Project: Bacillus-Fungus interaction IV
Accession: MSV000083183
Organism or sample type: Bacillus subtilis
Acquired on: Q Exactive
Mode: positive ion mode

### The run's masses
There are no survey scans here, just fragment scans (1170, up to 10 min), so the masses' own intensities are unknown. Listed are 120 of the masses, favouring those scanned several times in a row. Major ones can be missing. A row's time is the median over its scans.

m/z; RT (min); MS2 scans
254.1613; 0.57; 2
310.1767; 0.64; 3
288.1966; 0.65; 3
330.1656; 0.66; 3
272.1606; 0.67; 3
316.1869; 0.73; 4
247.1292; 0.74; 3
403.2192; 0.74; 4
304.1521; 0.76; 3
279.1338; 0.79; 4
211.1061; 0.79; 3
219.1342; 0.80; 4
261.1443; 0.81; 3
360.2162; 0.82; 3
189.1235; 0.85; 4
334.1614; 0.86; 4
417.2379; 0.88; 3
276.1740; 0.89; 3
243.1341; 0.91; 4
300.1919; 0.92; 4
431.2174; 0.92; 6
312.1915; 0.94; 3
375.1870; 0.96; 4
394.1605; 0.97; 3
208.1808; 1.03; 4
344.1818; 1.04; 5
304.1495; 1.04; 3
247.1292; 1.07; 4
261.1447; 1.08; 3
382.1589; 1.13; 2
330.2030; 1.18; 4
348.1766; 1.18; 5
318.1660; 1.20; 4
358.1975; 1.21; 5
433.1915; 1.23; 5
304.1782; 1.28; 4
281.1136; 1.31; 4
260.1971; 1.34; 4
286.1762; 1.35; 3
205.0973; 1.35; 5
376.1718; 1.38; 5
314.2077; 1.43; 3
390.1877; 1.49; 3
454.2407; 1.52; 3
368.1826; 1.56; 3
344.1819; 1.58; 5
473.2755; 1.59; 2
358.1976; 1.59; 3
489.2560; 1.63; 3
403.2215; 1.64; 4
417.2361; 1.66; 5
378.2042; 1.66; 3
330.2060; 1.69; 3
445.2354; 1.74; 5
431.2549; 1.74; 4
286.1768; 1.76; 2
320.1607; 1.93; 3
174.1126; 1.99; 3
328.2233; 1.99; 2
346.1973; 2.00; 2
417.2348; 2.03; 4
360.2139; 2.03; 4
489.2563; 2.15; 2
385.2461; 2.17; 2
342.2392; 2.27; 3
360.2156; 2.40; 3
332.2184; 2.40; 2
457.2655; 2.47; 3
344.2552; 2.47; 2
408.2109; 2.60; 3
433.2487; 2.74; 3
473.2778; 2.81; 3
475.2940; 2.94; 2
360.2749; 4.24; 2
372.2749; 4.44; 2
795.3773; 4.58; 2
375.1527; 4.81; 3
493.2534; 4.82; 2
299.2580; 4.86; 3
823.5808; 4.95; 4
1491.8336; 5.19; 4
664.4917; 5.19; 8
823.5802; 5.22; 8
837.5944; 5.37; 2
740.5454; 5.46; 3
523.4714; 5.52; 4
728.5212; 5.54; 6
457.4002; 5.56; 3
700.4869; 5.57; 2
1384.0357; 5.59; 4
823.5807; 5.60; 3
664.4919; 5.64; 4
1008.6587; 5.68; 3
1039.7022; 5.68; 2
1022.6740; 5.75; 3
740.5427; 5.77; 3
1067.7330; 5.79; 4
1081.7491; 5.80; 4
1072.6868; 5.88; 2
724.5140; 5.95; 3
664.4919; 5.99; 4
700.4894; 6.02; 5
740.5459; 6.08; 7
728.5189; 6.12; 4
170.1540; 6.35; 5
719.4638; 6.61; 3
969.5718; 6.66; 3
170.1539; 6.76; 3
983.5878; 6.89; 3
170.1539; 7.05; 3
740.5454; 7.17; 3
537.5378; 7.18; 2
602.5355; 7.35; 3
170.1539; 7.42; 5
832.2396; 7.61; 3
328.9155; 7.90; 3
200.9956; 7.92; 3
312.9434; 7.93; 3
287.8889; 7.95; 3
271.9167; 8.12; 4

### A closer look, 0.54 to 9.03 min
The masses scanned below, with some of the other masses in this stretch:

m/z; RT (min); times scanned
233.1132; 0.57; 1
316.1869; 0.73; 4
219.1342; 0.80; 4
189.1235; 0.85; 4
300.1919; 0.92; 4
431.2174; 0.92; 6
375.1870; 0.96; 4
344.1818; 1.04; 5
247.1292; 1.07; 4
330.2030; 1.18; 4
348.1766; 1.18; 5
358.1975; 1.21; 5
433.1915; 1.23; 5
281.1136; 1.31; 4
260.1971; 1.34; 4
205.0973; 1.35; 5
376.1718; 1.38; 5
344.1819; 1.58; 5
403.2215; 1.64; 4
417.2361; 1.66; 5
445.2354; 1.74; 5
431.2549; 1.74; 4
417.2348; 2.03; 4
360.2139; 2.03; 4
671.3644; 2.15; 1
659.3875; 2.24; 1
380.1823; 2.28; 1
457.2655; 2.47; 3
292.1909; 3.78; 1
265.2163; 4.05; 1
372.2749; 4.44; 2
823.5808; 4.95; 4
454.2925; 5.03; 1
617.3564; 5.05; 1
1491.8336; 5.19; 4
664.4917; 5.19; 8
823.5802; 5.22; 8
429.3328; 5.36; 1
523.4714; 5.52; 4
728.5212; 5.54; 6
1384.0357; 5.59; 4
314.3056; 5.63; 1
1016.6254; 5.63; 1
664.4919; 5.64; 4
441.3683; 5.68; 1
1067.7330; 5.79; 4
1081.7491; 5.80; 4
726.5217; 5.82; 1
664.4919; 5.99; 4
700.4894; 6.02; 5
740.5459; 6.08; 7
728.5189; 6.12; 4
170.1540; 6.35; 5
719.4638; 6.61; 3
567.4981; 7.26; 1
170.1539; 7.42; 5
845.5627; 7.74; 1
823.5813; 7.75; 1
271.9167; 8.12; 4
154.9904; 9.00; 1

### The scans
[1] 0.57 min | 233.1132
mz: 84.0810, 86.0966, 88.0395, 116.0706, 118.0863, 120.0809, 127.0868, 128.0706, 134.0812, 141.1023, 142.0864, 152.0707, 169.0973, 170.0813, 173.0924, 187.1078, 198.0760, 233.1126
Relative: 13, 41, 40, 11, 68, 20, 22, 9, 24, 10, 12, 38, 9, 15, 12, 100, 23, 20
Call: Fragment formulas: 187.1078 C8H15N2O3+, 118.0863 C5H12NO2+, 86.0966 C5H12N+. Composition C9H17N2O5+; not identified further. (p = 1.00) Likely class: Carboxylic acids and derivatives.

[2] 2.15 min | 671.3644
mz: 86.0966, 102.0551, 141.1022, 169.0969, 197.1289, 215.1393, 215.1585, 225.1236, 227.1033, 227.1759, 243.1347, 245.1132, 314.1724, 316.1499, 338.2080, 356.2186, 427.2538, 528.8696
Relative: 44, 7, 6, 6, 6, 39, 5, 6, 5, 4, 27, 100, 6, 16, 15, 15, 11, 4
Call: Low-mass fragments fit 141.1022 C7H13N2O+, 102.0551 C4H8NO2+, 86.0966 C5H12N+. Often a marker: 86.0966 (leucine or isoleucine immonium); isomers are possible.

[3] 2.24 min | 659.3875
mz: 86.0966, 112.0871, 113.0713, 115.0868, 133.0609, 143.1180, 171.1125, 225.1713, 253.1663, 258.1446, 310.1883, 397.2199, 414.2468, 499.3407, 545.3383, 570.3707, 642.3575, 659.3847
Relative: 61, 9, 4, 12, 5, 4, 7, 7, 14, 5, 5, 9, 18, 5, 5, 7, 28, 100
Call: Low-mass fragments fit 143.1180 C7H15N2O+, 115.0868 C5H11N2O+, 113.0713 C5H9N2O+, 112.0871 C5H10N3+, 86.0966 C5H12N+. Often a marker: 86.0966 (leucine or isoleucine immonium); isomers are possible.

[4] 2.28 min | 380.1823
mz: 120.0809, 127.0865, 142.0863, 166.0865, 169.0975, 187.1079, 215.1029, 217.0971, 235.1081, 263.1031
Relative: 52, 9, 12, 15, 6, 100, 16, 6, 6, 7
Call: [M+H]+ of C18H25N3O6; probably Asp-Val-Phe, CC(C)C(NC(=O)C(N)CC(=O)O)C(=O)NC(Cc1ccccc1)C(=O)O or a near isomer. (p = 0.72) Likely class: Polypeptides.

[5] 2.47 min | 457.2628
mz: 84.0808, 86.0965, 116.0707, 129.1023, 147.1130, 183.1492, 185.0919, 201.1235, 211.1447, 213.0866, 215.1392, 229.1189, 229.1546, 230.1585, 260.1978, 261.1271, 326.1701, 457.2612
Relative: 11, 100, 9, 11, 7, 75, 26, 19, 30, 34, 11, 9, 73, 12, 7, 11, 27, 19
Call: Low-mass fragments fit 147.1130 C6H15N2O2+, 129.1023 C6H13N2O+, 116.0707 C5H10NO2+, 86.0965 C5H12N+, 84.0808 C5H10N+. Often a marker: 86.0965 (leucine or isoleucine immonium); isomers are possible.

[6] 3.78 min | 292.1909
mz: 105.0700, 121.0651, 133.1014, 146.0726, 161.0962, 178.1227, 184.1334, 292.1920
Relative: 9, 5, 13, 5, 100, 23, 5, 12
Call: Assigned product ions: 178.1227 C11H16NO+, 161.0962 C11H13O+, 133.1014 C10H13+. Ion C17H26NO3+, likely [M+H]+ of C17H25NO3; structure open. (p = 0.91)

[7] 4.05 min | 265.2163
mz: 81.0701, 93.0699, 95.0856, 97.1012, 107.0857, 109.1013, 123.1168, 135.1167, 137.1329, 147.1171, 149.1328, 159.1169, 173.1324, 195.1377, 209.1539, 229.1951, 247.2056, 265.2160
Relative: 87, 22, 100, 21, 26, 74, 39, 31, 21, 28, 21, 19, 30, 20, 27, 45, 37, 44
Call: Assigned product ions: 95.0856 C7H11+, 81.0701 C6H9+. Composition C17H29O2+; not identified further. (p = 1.00)

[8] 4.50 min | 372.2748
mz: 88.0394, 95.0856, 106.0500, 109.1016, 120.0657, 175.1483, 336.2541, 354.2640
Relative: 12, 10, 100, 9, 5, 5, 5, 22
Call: Fragments: 354.2640 C20H36NO4+, 106.0500 C3H8NO3+. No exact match. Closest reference: Ser-C17:0, CCCCCCCCCCCCCCCCC(=O)NC(CO)C(=O)O ([M+H]+ 358.2952), shifted by +13.9793 (+O -H2). Formula C20H37NO5, [M+H]+. Likely change: CH2 oxidized to a carbonyl. The link is tentative.

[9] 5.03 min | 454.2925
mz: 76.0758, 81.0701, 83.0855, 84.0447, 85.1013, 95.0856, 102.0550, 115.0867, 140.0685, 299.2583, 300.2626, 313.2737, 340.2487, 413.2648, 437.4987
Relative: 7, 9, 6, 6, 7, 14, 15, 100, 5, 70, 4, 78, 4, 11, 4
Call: Peaks explained: 313.2737 C19H37O3+, 299.2583 C18H35O3+. Lipid: LPE 16:0 (C21H44NO7P, [M+H]+).

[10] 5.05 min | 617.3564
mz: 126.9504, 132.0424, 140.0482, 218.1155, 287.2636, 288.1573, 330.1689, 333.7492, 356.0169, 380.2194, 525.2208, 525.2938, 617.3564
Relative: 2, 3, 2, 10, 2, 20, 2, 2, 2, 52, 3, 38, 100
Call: Tentative formulas, best first: C35H50N2NaO6+ 0.15.

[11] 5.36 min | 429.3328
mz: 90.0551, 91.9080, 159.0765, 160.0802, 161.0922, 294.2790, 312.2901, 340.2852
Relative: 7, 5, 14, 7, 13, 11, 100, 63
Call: Fragment formulas: 340.2852 C20H38NO3+, 312.2901 C19H38NO2+, 294.2790 C19H36NO+, 161.0922 C6H13N2O3+, 159.0765 C6H11N2O3+, 90.0551 C3H8NO2+. Ion C23H45N2O5+, likely [M+H]+ of C23H44N2O5; structure open. (p = 0.97). Likely class: Carboxylic acids and derivatives.
Candidates for C23H44N2O5 [M+H]+, with the chance of each: CCCCCCCCCCCCCCC(O)CC(=O)NC(C)C(=O)NC(C)C(=O)O (in silico): 0.17; other: 0.83

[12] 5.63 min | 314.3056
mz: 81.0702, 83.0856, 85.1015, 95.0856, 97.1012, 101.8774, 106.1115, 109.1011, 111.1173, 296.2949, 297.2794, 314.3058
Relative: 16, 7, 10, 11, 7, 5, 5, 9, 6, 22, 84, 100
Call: Assigned ions: 297.2794 C19H37O2+, 296.2949 C19H38NO+, 95.0856 C7H11+, 81.0702 C6H9+. Level 2: Heptadecanoyl Ethanolamide | C19H39NO2 | [M+H]+ | CCCCCCCCCCCCCCCCC(=O)NCCO Shorthand NAE 17:0. Branching and double-bond position are not determined by this spectrum. Belongs to Organic nitrogen compounds / Organonitrogen compounds.

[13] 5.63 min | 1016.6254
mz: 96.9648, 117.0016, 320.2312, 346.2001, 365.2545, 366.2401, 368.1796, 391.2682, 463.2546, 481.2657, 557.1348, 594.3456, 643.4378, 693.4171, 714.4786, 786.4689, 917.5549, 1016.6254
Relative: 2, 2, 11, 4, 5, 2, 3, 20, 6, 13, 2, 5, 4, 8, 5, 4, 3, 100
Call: Fragments: 917.5549 C45H78N6NaO12+, 320.2312 C16H31N3NaO2+. Ion C50H87N7NaO13+, likely [M+Na]+ of C50H87N7O13; structure open. (p = 0.97). Likely class: Peptidomimetics.
Candidates for C50H87N7O13 [M+Na]+, with the chance of each: CC(C)CCCCCCCC1CC(=O)NC(CCC(=O)O)C(=O)NC(CC(C)C)C(=O)NC(CC(C)C)C(=O)NC(C(C)C)C(=O)NC(CC(=O)O)C(=O)NC(CC(C)C)C(=O)NC(C(C)C)C(=O)O1: 0.43; CCC(C)CCCCCCC1CC(=O)NC(CCC(=O)O)C(=O)NC(CC(C)C)C(=O)NC(CC(C)C)C(=O)NC(C(C)C)C(=O)NC(CC(=O)O)C(=O)NC(CC(C)C)C(=O)NC(C(C)C)C(=O)O1: 0.06; other: 0.51

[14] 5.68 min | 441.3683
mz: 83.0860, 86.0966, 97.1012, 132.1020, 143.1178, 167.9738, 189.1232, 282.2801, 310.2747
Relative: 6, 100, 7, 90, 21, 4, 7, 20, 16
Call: Assigned ions: 143.1178 C7H15N2O+, 132.1020 C6H14NO2+, 86.0966 C5H12N+. Ion C25H49N2O4+, likely [M+H]+ of C25H48N2O4; structure open. (p = 0.93) Likely class: Carboxylic acids and derivatives.

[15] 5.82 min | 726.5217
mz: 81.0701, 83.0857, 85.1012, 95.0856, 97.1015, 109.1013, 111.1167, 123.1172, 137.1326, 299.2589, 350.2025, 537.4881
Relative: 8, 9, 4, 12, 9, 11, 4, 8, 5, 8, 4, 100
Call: Tentative formulas, best first: C46H68N3O4+ 0.17. Low-mass fragments fit 123.1172 C9H15+, 109.1013 C8H13+, 97.1015 C7H13+, 95.0856 C7H11+, 83.0857 C6H11+.

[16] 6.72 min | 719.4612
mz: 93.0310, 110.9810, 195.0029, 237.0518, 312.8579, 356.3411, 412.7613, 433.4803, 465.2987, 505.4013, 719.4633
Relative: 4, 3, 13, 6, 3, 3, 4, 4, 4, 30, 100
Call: Tentative formulas, best first: C39H69NaO8P+ 0.15.

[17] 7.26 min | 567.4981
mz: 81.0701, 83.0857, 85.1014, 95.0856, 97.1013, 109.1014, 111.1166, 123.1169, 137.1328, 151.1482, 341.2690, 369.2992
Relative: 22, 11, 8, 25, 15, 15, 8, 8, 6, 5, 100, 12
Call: Assigned product ions: 341.2690 C20H37O4+, 109.1014 C8H13+, 95.0856 C7H11+, 81.0701 C6H9+. Precursor ion composition C35H67O5+; no structure assigned.

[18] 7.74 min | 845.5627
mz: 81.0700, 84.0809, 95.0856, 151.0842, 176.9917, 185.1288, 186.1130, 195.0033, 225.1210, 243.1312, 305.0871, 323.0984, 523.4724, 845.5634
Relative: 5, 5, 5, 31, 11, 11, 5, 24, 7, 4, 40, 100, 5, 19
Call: Fragment formulas: 225.1210 C9H18N2NaO3+, 185.1288 C9H17N2O2+, 151.0842 C6H12N2NaO+. Ion C42H83N2NaO11P+, likely [M+Na]+ of C42H83N2O11P; structure open. (p = 0.74). Likely class: Glycerophospholipids.
Candidates for C42H83N2O11P [M+Na]+, with the chance of each: CCCCCCCCCCCCCCC(=O)OCC(COP(=O)(O)OCC(O)COC(=O)C(N)CCCCN)OC(=O)CCCCCCCCCCCCCC: 0.24; CCCCCCCCCCCCCCCC(=O)OC(COC(=O)CCCCCCCCCCCCC)COP(=O)(O)OCC(O)COC(=O)C(N)CCCCN (in silico): 0.05; CCCCCCCCCCCCCCCC(=O)OCC(COP(=O)(O)OCC(O)COC(=O)C(N)CCCCN)OC(=O)CCCCCCCCCCCCC (in silico): 0.05; other: 0.66

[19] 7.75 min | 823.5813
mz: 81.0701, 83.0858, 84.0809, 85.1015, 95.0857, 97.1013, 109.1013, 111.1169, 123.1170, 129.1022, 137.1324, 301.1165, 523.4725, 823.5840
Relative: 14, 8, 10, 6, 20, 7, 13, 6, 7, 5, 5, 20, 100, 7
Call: Comes out with scan 18, and the two masses fit one molecule, C42H83N2O11P, as [M+Na]+ there and [M+H]+ here. Fragments: 523.4725 C33H63O4+, 95.0857 C7H11+. Tentatively CCCCCCCCCCCCCCC(=O)OCC(COP(=O)(O)OCC(O)COC(=O)C(N)CCCCN)OC(=O)CCCCCCCCCCCCCC or a related isomer (C42H83N2O11P, [M+H]+). (p = 0.52). Likely class: Glycerophospholipids.
Candidates for C42H83N2O11P [M+H]+, with the chance of each: CCCCCCCCCCCCCCC(=O)OCC(COP(=O)(O)OCC(O)COC(=O)C(N)CCCCN)OC(=O)CCCCCCCCCCCCCC: 0.32; CC(C)CCCCCCCCCCCC(=O)OCC(COP(=O)(O)OCC(O)COC(=O)C(N)CCCCN)OC(=O)CCCCCCCCCCCC(C)C (in silico): 0.06; other: 0.62

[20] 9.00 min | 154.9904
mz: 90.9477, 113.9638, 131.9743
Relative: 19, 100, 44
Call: Likely inorganic or metal-containing ion. (p = 0.80)

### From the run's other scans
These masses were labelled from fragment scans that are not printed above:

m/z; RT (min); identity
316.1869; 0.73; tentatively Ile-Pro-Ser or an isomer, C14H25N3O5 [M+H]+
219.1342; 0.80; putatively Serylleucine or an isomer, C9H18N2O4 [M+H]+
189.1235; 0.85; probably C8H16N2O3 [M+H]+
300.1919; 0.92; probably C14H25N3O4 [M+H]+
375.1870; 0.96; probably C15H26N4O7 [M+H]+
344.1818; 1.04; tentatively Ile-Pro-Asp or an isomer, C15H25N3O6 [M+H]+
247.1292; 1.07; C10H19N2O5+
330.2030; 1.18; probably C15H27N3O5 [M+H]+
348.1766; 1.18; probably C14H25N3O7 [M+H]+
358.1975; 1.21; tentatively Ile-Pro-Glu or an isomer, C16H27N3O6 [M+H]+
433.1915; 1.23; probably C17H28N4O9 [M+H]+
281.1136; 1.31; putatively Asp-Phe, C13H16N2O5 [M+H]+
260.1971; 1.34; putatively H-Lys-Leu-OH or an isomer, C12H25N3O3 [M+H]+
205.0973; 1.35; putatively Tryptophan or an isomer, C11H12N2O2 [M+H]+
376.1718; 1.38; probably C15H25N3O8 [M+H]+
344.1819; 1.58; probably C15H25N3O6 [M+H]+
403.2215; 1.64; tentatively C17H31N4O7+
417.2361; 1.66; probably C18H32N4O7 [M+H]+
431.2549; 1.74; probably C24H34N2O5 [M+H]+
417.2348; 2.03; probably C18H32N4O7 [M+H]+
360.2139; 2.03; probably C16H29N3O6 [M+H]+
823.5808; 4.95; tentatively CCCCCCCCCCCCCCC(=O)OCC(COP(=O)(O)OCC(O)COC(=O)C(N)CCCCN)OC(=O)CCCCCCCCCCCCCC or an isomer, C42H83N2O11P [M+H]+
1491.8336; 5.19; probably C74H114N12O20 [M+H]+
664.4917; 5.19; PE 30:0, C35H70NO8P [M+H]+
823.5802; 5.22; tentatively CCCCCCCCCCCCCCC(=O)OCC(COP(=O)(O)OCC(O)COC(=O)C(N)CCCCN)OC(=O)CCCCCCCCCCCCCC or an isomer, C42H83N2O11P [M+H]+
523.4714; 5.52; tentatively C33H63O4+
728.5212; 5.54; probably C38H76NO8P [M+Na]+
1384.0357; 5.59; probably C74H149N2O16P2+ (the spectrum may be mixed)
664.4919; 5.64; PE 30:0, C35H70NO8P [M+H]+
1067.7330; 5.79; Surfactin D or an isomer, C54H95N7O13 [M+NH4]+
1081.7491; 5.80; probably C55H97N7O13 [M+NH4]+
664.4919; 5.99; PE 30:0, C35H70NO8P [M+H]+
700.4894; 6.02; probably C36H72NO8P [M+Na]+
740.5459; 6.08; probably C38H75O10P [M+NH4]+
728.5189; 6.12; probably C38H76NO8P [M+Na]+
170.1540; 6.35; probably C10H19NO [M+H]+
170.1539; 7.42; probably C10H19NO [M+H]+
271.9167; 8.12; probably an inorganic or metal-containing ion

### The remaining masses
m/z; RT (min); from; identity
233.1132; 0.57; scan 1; C9H17N2O5+
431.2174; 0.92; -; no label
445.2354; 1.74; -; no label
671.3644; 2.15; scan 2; no label
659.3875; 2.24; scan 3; no label
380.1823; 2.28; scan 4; likely Asp-Val-Phe or an isomer, C18H25N3O6 [M+H]+
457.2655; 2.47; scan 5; no label
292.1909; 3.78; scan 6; probably C17H25NO3 [M+H]+
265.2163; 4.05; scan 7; C17H29O2+
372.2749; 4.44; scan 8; probably C20H37NO5 [M+H]+
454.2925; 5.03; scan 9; LPE 16:0, C21H44NO7P [M+H]+
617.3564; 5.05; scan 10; no label
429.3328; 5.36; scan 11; probably C23H44N2O5 [M+H]+
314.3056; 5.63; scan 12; putatively Heptadecanoyl Ethanolamide or an isomer, C19H39NO2 [M+H]+
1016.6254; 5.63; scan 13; probably C50H87N7O13 [M+Na]+
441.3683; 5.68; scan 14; probably C25H48N2O4 [M+H]+
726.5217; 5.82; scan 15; no label
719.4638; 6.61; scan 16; no label
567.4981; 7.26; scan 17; C35H67O5+
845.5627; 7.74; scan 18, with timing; probably [M+Na]+ of the molecule that gives 823.5813 (C42H83N2O11P)
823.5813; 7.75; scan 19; tentatively CCCCCCCCCCCCCCC(=O)OCC(COP(=O)(O)OCC(O)COC(=O)C(N)CCCCN)OC(=O)CCCCCCCCCCCCCC or an isomer, C42H83N2O11P [M+H]+
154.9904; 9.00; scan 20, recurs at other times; probably an inorganic or metal-containing ion (perhaps background, or a peak's tail)

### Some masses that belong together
- At 7.75 min, 2 masses probably come from one molecule, tentatively CCCCCCCCCCCCCCC(=O)OCC(COP(=O)(O)OCC(O)COC(=O)C(N)CCCCN)OC(=O)CCCCCCCCCCCCCC or an isomer (C42H83N2O11P): 823.5813 [M+H]+ and 845.5627 [M+Na]+.